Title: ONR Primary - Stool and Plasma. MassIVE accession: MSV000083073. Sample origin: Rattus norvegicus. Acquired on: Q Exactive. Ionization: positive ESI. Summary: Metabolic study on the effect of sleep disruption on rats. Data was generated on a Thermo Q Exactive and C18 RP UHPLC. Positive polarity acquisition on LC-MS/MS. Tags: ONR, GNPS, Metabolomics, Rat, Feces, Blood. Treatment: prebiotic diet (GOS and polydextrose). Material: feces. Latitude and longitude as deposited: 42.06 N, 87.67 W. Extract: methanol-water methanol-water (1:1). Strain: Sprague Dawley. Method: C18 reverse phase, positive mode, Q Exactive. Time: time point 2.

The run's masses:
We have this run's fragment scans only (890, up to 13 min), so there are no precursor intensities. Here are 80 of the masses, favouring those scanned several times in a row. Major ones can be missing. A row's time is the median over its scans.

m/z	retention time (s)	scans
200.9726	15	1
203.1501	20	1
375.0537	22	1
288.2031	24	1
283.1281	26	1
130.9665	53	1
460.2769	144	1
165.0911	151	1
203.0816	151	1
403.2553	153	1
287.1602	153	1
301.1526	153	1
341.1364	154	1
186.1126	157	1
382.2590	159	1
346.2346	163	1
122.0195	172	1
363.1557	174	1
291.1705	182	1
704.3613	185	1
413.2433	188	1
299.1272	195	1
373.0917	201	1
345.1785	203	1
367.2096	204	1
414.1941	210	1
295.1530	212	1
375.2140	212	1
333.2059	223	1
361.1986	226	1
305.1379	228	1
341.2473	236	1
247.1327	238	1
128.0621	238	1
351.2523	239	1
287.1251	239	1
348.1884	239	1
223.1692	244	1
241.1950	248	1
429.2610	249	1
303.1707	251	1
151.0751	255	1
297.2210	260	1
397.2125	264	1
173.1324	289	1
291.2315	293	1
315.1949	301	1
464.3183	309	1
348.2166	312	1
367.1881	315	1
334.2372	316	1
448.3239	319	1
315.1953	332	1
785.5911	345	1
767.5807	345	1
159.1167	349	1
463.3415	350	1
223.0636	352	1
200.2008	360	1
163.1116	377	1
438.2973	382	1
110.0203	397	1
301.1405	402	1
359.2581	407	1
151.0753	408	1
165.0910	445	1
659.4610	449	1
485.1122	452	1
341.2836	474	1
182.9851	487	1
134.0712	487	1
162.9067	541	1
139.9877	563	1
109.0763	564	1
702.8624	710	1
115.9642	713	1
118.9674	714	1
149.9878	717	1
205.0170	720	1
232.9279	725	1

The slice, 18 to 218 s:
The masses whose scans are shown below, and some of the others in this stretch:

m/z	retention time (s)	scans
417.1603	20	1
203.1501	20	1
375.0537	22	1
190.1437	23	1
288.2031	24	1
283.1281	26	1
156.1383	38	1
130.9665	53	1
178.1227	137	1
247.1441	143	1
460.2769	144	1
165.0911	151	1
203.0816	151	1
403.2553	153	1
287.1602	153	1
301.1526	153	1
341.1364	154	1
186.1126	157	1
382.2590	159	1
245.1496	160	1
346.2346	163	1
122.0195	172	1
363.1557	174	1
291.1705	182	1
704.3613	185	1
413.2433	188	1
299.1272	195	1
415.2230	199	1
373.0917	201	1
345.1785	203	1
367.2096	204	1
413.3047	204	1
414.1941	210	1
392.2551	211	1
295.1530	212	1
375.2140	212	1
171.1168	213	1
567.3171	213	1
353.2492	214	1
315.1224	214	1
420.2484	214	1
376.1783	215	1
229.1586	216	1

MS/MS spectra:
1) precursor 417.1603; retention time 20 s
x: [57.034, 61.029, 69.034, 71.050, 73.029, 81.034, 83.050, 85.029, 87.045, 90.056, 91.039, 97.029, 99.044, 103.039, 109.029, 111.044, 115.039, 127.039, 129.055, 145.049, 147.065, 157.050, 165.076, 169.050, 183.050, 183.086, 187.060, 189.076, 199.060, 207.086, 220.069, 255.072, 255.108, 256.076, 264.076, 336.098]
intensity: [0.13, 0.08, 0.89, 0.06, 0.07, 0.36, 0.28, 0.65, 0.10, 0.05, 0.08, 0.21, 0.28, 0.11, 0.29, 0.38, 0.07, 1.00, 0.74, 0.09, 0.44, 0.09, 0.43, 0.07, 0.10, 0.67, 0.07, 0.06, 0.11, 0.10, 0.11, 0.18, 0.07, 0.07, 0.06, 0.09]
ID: Ion C15H29O13+, likely [M+H]+ of C15H28O13; structure open.
Peaks:
- 57.034 C3H5O+
- 61.029 C2H5O2+
- 69.034 C4H5O+
- 71.050 C4H7O+
- 73.029 C3H5O2+
- 81.034 C5H5O+
- 83.050 C5H7O+
- 85.029 C4H5O2+
- 87.045 C4H7O2+
- 91.039 C3H7O3+
- 97.029 C5H5O2+
- 99.044 C5H7O2+
- 103.039 C4H7O3+
- 109.029 C6H5O2+
- 111.044 C6H7O2+
- 115.039 C5H7O3+
- 127.039 C6H7O3+
- 129.055 C6H9O3+
- 145.049 C6H9O4+
- 147.065 C6H11O4+
- 157.050 C7H9O4+
- 165.076 C6H13O5+
- 169.050 C8H9O4+
- 183.050 C5H11O7+
- 183.086 C6H15O6+
- 187.060 C8H11O5+
- 189.076 C8H13O5+
- 199.060 C9H11O5+
- 207.086 C8H15O6+
- 255.072 C8H15O9+
- 255.108 C9H19O8+

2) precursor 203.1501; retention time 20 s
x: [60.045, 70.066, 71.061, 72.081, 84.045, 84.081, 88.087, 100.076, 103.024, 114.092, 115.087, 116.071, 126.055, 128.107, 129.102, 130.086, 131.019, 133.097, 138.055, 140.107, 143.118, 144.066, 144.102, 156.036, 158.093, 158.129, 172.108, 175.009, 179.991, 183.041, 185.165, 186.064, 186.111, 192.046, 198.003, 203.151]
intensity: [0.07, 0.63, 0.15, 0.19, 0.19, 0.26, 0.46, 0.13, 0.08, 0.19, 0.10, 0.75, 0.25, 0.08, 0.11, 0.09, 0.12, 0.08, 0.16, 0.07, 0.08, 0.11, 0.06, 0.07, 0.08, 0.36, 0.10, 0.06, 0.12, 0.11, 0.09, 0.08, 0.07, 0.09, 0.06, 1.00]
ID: Ion C8H19N4O2+, likely [M+H]+ of C8H18N4O2; structure open. Likely class: Carboxylic acids and derivatives.
Chance of each structure for C8H18N4O2 [M+H]+:
- Symmetric dimethylarginine, CN=C(NC)NCCCC(N)C(=O)O 0.48
- something else 0.52
Peaks:
- 60.045 C2H6NO+
- 70.066 C4H8N+
- 71.061 C3H7N2+
- 72.081 C4H10N+
- 84.045 C4H6NO+
- 84.081 C5H10N+
- 88.087 C3H10N3+
- 100.076 C5H10NO+
- 114.092 C6H12NO+ (C2H7N3O lost)
- 115.087 C5H11N2O+ (C3H8N2O lost)
- 116.071 C5H10NO2+ (C3H9N3 lost)
- 128.107 C7H14NO+ (CH5N3O lost)
- 129.102 C6H13N2O+ (C2H6N2O lost)
- 130.086 C6H12NO2+ (C2H7N3 lost)
- 133.097 C5H13N2O2+ (C3H6N2 lost)
- 143.118 C7H15N2O+ (CH4N2O lost)
- 144.102 C7H14NO2+ (CH5N3 lost)
- 158.093 C6H12N3O2+ (C2H7N lost)
- 158.129 C7H16N3O+ (CH3NO lost)
- 172.108 C7H14N3O2+ (CH5N lost)
- 203.151 C8H19N4O2+ (precursor)

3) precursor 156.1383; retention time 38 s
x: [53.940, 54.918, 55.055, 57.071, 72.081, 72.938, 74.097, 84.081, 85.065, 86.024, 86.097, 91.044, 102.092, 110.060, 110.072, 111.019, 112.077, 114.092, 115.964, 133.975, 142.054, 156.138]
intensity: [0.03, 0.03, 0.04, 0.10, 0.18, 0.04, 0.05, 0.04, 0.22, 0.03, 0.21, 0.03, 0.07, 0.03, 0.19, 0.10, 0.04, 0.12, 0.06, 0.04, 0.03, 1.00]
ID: The ion is C9H18NO+.
Peaks:
- 55.055 C4H7+
- 57.071 C4H9+ (C5H9NO lost)
- 72.081 C4H10N+ (C5H8O lost)
- 74.097 C4H12N+ (C5H6O lost)
- 84.081 C5H10N+ (C4H8O lost)
- 85.065 C5H9O+ (C4H9N lost)
- 86.097 C5H12N+ (C4H6O lost)
- 102.092 C5H12NO+ (C4H6 lost)
- 114.092 C6H12NO+ (C3H6 lost)
- 156.138 C9H18NO+ (precursor)

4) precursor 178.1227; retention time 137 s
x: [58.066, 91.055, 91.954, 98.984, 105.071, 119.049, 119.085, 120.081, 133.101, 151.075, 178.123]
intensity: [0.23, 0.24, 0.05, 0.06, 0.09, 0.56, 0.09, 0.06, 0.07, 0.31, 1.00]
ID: The ion is C11H16NO+.
Chance of each structure for C11H16NO [M]+:
- (2-formylphenyl)methyl-trimethylazanium, C[N+](C)(C)Cc1ccccc1C=O 0.16
- trimethyl(phenacyl)azanium, C[N+](C)(C)CC(=O)c1ccccc1 0.09
- (3-formylphenyl)methyl-trimethylazanium, C[N+](C)(C)Cc1cccc(C=O)c1 0.06
- something else 0.69
Peaks:
- 58.066 C3H8N+
- 91.055 C7H7+ (C4H9NO lost)
- 105.071 C8H9+ (C3H7NO lost)
- 119.049 C8H7O+ (C3H9N lost)
- 119.085 C9H11+ (C2H5NO lost)
- 120.081 C8H10N+ (C3H6O lost)
- 133.101 C10H13+ (CH3NO lost)
- 178.123 C11H16NO+ (precursor)

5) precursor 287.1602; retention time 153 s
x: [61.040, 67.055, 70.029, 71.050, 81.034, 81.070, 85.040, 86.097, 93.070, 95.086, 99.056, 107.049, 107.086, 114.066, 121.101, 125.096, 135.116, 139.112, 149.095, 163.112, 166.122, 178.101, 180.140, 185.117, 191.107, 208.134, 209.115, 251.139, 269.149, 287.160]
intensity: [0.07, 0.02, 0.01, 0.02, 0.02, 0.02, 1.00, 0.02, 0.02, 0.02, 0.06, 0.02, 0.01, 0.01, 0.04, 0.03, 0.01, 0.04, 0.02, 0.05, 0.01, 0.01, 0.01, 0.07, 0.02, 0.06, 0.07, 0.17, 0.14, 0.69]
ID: Ion C13H23N2O5+, likely [M+H]+ of C13H22N2O5; structure open.
Chance of each structure for C13H22N2O5 [M+H]+:
- O=C(O)CCCCCCCC(C(=O)O)C1CNC(=O)N1 (in silico) 0.13
- something else 0.87
Peaks:
- 85.040 C3H5N2O+
- 99.056 C4H7N2O+
- 163.112 C11H15O+
- 185.117 C10H17O3+
- 208.134 C12H18NO2+ (CH5NO3 lost)
- 251.139 C13H19N2O3+ (2 H2O lost)
- 269.149 C13H21N2O4+ (H2O lost)
- 287.160 C13H23N2O5+ (precursor)

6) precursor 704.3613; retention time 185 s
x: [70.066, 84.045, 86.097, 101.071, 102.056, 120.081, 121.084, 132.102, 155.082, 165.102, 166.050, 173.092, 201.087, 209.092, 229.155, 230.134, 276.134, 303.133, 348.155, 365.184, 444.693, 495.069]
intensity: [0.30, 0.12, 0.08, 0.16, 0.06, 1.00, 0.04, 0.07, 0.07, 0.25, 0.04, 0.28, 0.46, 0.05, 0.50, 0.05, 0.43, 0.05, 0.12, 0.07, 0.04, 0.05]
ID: Ion C33H50N7O10+, likely [M+H]+ of C33H49N7O10; structure open.
Peaks:
- 70.066 C4H8N+
- 84.045 C4H6NO+
- 86.097 C5H12N+
- 101.071 C4H9N2O+
- 102.056 C4H8NO2+
- 120.081 C8H10N+
- 132.102 C6H14NO2+
- 155.082 C7H11N2O2+
- 165.102 C9H13N2O+
- 173.092 C7H13N2O3+
- 201.087 C8H13N2O4+
- 209.092 C10H13N2O3+
- 229.155 C11H21N2O3+
- 276.134 C14H18N3O3+

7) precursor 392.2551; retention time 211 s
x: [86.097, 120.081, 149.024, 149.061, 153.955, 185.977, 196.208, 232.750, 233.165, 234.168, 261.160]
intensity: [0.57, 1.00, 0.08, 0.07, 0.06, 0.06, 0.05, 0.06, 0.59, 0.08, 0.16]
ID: [M+H]+ of C21H33N3O4; a weak lead is Phe-Leu-Leu, CC(C)CC(NC(=O)C(CC(C)C)NC(=O)C(N)Cc1ccccc1)C(=O)O or something close to it. Likely class: Polypeptides.
Chance of each structure for C21H33N3O4 [M+H]+:
- Phe-Leu-Leu, CC(C)CC(NC(=O)C(CC(C)C)NC(=O)C(N)Cc1ccccc1)C(=O)O 0.34
- Phe-Leu-Ile, CCC(C)C(NC(=O)C(CC(C)C)NC(=O)C(N)Cc1ccccc1)C(=O)O 0.14
- Phe-Ile-Leu, CCC(C)C(NC(=O)C(N)Cc1ccccc1)C(=O)NC(CC(C)C)C(=O)O 0.08
- Phe-Ile-Ile, CCC(C)C(NC(=O)C(NC(=O)C(N)Cc1ccccc1)C(C)CC)C(=O)O 0.05
- something else 0.39
Peaks:
- 86.097 C5H12N+
- 120.081 C8H10N+
- 149.024 C8H5O3+
- 233.165 C14H21N2O+
- 261.160 C15H21N2O2+

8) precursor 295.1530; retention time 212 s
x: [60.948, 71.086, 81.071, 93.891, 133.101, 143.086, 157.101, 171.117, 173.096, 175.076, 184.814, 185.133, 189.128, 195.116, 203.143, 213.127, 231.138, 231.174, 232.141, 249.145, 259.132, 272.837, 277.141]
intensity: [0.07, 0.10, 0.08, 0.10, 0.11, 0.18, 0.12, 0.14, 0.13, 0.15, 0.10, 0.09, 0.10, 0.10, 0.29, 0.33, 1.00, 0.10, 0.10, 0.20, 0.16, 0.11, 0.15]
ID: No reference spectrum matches. Tentative formulas, best first: C16H23O5+ 0.80. The first would be C16H22O5 as [M+H]+. Assuming C16H23O5+: fragments: 259.132 C16H19O3+, 231.138 C15H19O2+, 213.127 C15H17O+, 203.143 C14H19O+, 189.128 C13H17O+, 185.133 C14H17+, 175.076 C11H11O2+, 173.096 C12H13O+, 171.117 C13H15+, 157.101 C12H13+, 143.086 C11H11+, 133.101 C10H13+, 81.071 C6H9+, 71.086 C5H11+. Losses from the precursor: 2 H2O to 259.132, CH2O2 + H2O to 231.138, C6H10O5 to 133.101.

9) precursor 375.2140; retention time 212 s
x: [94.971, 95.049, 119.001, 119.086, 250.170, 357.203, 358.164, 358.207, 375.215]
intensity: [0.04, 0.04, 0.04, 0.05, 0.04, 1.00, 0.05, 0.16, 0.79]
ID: [M+Na]+ of C20H32O5; a weak lead is Prostaglandin E2, CCCCCC(O)C=CC1C(O)CC(=O)C1CC=CCCCC(=O)O or something close to it.
Chance of each structure for C20H32O5 [M+Na]+:
- Prostaglandin E2, CCCCCC(O)C=CC1C(O)CC(=O)C1CC=CCCCC(=O)O 0.38
- PGI2, CCCCCC(O)C=CC1C(O)CC2OC(=CCCCC(=O)O)CC21 0.27
- Prostaglandin H2, CCCCCC(O)C=CC1C2CC(OO2)C1CC=CCCCC(=O)O 0.08
- something else 0.27
Peaks:
- 119.086 C9H11+
- 357.203 C20H30NaO4+ (H2O lost)
- 375.215 C20H32NaO5+ (precursor)

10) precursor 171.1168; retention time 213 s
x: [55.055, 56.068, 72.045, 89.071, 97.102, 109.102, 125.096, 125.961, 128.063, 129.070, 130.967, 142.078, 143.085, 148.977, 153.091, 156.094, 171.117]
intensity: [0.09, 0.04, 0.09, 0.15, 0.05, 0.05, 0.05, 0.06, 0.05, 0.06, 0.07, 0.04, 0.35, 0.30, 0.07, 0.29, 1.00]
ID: The ion is C13H15+. This scan alone may not settle the call.

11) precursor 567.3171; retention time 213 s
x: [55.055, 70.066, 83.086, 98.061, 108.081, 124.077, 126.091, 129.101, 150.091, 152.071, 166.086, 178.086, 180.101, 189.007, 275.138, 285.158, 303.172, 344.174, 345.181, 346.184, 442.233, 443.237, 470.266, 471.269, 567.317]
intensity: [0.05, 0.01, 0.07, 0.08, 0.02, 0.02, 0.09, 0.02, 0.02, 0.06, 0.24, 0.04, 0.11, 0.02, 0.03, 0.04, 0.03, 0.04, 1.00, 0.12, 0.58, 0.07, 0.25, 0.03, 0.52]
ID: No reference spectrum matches. Formula: undetermined. Fragments with one fitting formula: 166.086 C9H12NO2+, 152.071 C8H10NO2+, 126.091 C7H12NO+, 98.061 C5H8NO+.

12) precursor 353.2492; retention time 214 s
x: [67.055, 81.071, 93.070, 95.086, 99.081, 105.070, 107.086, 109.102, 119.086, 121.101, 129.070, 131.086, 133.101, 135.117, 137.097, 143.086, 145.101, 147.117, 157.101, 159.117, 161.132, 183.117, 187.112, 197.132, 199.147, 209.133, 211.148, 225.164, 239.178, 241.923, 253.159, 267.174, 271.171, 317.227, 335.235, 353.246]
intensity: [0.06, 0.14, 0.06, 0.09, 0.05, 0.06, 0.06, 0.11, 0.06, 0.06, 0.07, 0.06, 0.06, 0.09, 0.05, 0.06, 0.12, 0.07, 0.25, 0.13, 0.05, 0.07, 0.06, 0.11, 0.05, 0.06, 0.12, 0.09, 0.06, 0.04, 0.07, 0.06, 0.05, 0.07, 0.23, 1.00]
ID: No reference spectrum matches. Formula: undetermined. Fragments with one fitting formula: 159.117 C12H15+, 157.101 C12H13+, 147.117 C11H15+, 145.101 C11H13+, 143.086 C11H11+, 135.117 C10H15+, 131.086 C10H11+, 129.070 C10H9+, 121.101 C9H13+, 109.102 C8H13+, 107.086 C8H11+, 105.070 C8H9+, 99.081 C6H11O+, 95.086 C7H11+, 93.070 C7H9+, 81.071 C6H9+.

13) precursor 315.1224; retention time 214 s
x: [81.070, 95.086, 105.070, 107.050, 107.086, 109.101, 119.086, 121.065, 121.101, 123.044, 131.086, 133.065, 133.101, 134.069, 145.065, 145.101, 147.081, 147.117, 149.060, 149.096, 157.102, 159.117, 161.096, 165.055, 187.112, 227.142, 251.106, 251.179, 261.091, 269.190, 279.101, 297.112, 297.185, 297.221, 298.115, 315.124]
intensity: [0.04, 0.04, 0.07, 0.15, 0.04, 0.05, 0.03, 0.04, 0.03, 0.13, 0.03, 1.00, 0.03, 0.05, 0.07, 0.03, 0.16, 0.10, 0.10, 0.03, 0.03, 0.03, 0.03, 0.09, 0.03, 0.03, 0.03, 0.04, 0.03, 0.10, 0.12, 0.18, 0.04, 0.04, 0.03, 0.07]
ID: Ion C18H19O5+, likely [M+H]+ of C18H18O5; structure open. Likely class: Furanoid lignans.
Chance of each structure for C18H18O5 [M+H]+:
- 5-Hydroxyenterolactone, O=C1OCC(Cc2cccc(O)c2)C1Cc1cc(O)cc(O)c1 0.26
- 4'-Hydroxyenterolactone, O=C1OCC(Cc2ccc(O)c(O)c2)C1Cc1cccc(O)c1 0.10
- 4-Hydroxyenterolactone, O=C1OCC(Cc2cccc(O)c2)C1Cc1ccc(O)c(O)c1 0.08
- 6'-Hydroxyenterolactone, O=C1OCC(Cc2cc(O)ccc2O)C1Cc1cccc(O)c1 0.04
- 6-Hydroxyenterolactone, O=C1OCC(Cc2cccc(O)c2)C1Cc1cc(O)ccc1O 0.04
- something else 0.48
Peaks:
- 81.070 C6H9+
- 105.070 C8H9+
- 107.050 C7H7O+
- 107.086 C8H11+
- 109.101 C8H13+
- 123.044 C7H7O2+
- 133.065 C9H9O+
- 145.065 C10H9O+
- 147.081 C10H11O+
- 147.117 C11H15+
- 149.060 C9H9O2+
- 165.055 C9H9O3+
- 279.101 C18H15O3+ (2 H2O lost)
- 297.112 C18H17O4+ (H2O lost)
- 315.124 C18H19O5+ (precursor)

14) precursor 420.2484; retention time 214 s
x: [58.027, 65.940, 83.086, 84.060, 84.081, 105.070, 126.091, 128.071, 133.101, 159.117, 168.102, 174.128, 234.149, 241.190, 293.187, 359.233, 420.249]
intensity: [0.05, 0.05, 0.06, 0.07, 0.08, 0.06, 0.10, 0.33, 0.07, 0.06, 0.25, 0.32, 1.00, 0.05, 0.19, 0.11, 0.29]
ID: Tentative composition C22H34N3O5+.
Peaks:
- 83.086 C6H11+
- 84.081 C5H10N+
- 105.070 C8H9+
- 126.091 C7H12NO+
- 128.071 C6H10NO2+
- 133.101 C10H13+
- 159.117 C12H15+
- 168.102 C9H14NO2+
- 174.128 C12H16N+
- 234.149 C14H20NO2+
- 293.187 C16H25N2O3+
- 359.233 C21H31N2O3+ (CH3NO2 lost)
- 420.249 C22H34N3O5+ (precursor)

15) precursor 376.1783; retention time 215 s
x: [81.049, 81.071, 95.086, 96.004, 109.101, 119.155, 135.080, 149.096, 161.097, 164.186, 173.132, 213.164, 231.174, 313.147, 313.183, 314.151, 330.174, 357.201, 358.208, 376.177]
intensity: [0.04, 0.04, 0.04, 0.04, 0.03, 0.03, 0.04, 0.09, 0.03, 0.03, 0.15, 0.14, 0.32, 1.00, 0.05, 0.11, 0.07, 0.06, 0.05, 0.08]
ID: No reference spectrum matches. Tentative formulas, best first: C17H30NO6S+ 0.51; C20H27ClN3O2+ 0.42. The first would be C17H29NO6S as [M+H]+. Assuming C17H30NO6S+: assigned product ions: 330.174 C16H28NO4S+, 313.147 C16H25O4S+, 231.174 C16H23O+, 213.164 C16H21+, 173.132 C13H17+, 149.096 C10H13O+, 135.080 C9H11O+, 95.086 C7H11+.

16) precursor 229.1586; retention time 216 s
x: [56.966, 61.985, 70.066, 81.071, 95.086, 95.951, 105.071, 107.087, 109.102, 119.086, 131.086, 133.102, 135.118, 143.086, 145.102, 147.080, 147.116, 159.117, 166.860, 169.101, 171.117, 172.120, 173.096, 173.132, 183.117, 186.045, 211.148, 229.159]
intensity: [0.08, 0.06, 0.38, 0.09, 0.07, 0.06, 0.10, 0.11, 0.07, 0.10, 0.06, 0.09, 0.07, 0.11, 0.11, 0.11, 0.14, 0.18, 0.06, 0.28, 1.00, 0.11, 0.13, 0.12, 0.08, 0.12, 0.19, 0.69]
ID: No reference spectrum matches. Formula: undetermined. Losses from the precursor: H2O to 211.148, C4H8 to 173.096. Fragments with one fitting formula: 173.132 C13H17+, 171.117 C13H15+, 169.101 C13H13+, 159.117 C12H15+, 147.080 C10H11O+, 145.102 C11H13+, 143.086 C11H11+, 133.102 C10H13+, 131.086 C10H11+, 119.086 C9H11+, 109.102 C8H13+.

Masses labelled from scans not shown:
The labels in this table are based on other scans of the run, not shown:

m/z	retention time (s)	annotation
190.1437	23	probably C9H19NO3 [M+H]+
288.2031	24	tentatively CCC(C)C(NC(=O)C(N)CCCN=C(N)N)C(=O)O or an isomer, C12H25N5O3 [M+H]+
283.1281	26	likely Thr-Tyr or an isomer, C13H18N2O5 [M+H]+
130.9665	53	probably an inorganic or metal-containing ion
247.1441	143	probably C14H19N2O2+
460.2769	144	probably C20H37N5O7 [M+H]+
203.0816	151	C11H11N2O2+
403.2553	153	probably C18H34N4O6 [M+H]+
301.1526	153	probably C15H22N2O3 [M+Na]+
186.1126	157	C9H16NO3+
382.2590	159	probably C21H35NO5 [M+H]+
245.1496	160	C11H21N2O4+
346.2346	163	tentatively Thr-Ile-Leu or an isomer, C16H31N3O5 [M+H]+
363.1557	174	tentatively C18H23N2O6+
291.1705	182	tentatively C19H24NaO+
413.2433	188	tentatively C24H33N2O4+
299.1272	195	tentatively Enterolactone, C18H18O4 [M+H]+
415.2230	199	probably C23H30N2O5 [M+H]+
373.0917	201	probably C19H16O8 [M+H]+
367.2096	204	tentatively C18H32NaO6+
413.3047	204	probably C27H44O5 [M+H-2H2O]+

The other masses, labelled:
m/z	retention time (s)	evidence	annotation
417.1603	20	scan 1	probably C15H28O13 [M+H]+
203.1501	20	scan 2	probably C8H18N4O2 [M+H]+
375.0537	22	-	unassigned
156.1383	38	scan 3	C9H18NO+
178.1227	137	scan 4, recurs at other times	C11H16NO+ (perhaps background, or a peak's tail)
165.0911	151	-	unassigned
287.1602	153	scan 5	probably C13H22N2O5 [M+H]+
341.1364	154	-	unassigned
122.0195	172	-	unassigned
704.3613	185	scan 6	probably C33H49N7O10 [M+H]+
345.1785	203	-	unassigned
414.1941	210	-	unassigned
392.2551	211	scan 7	tentatively Phe-Leu-Leu or an isomer, C21H33N3O4 [M+H]+
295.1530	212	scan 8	unassigned
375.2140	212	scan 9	tentatively Prostaglandin E2 or an isomer, C20H32O5 [M+Na]+
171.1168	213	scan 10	probably C13H15+
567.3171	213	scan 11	unassigned
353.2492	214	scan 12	unassigned
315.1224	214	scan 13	probably C18H18O5 [M+H]+
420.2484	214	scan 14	tentatively C22H34N3O5+
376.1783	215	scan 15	unassigned
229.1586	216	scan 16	unassigned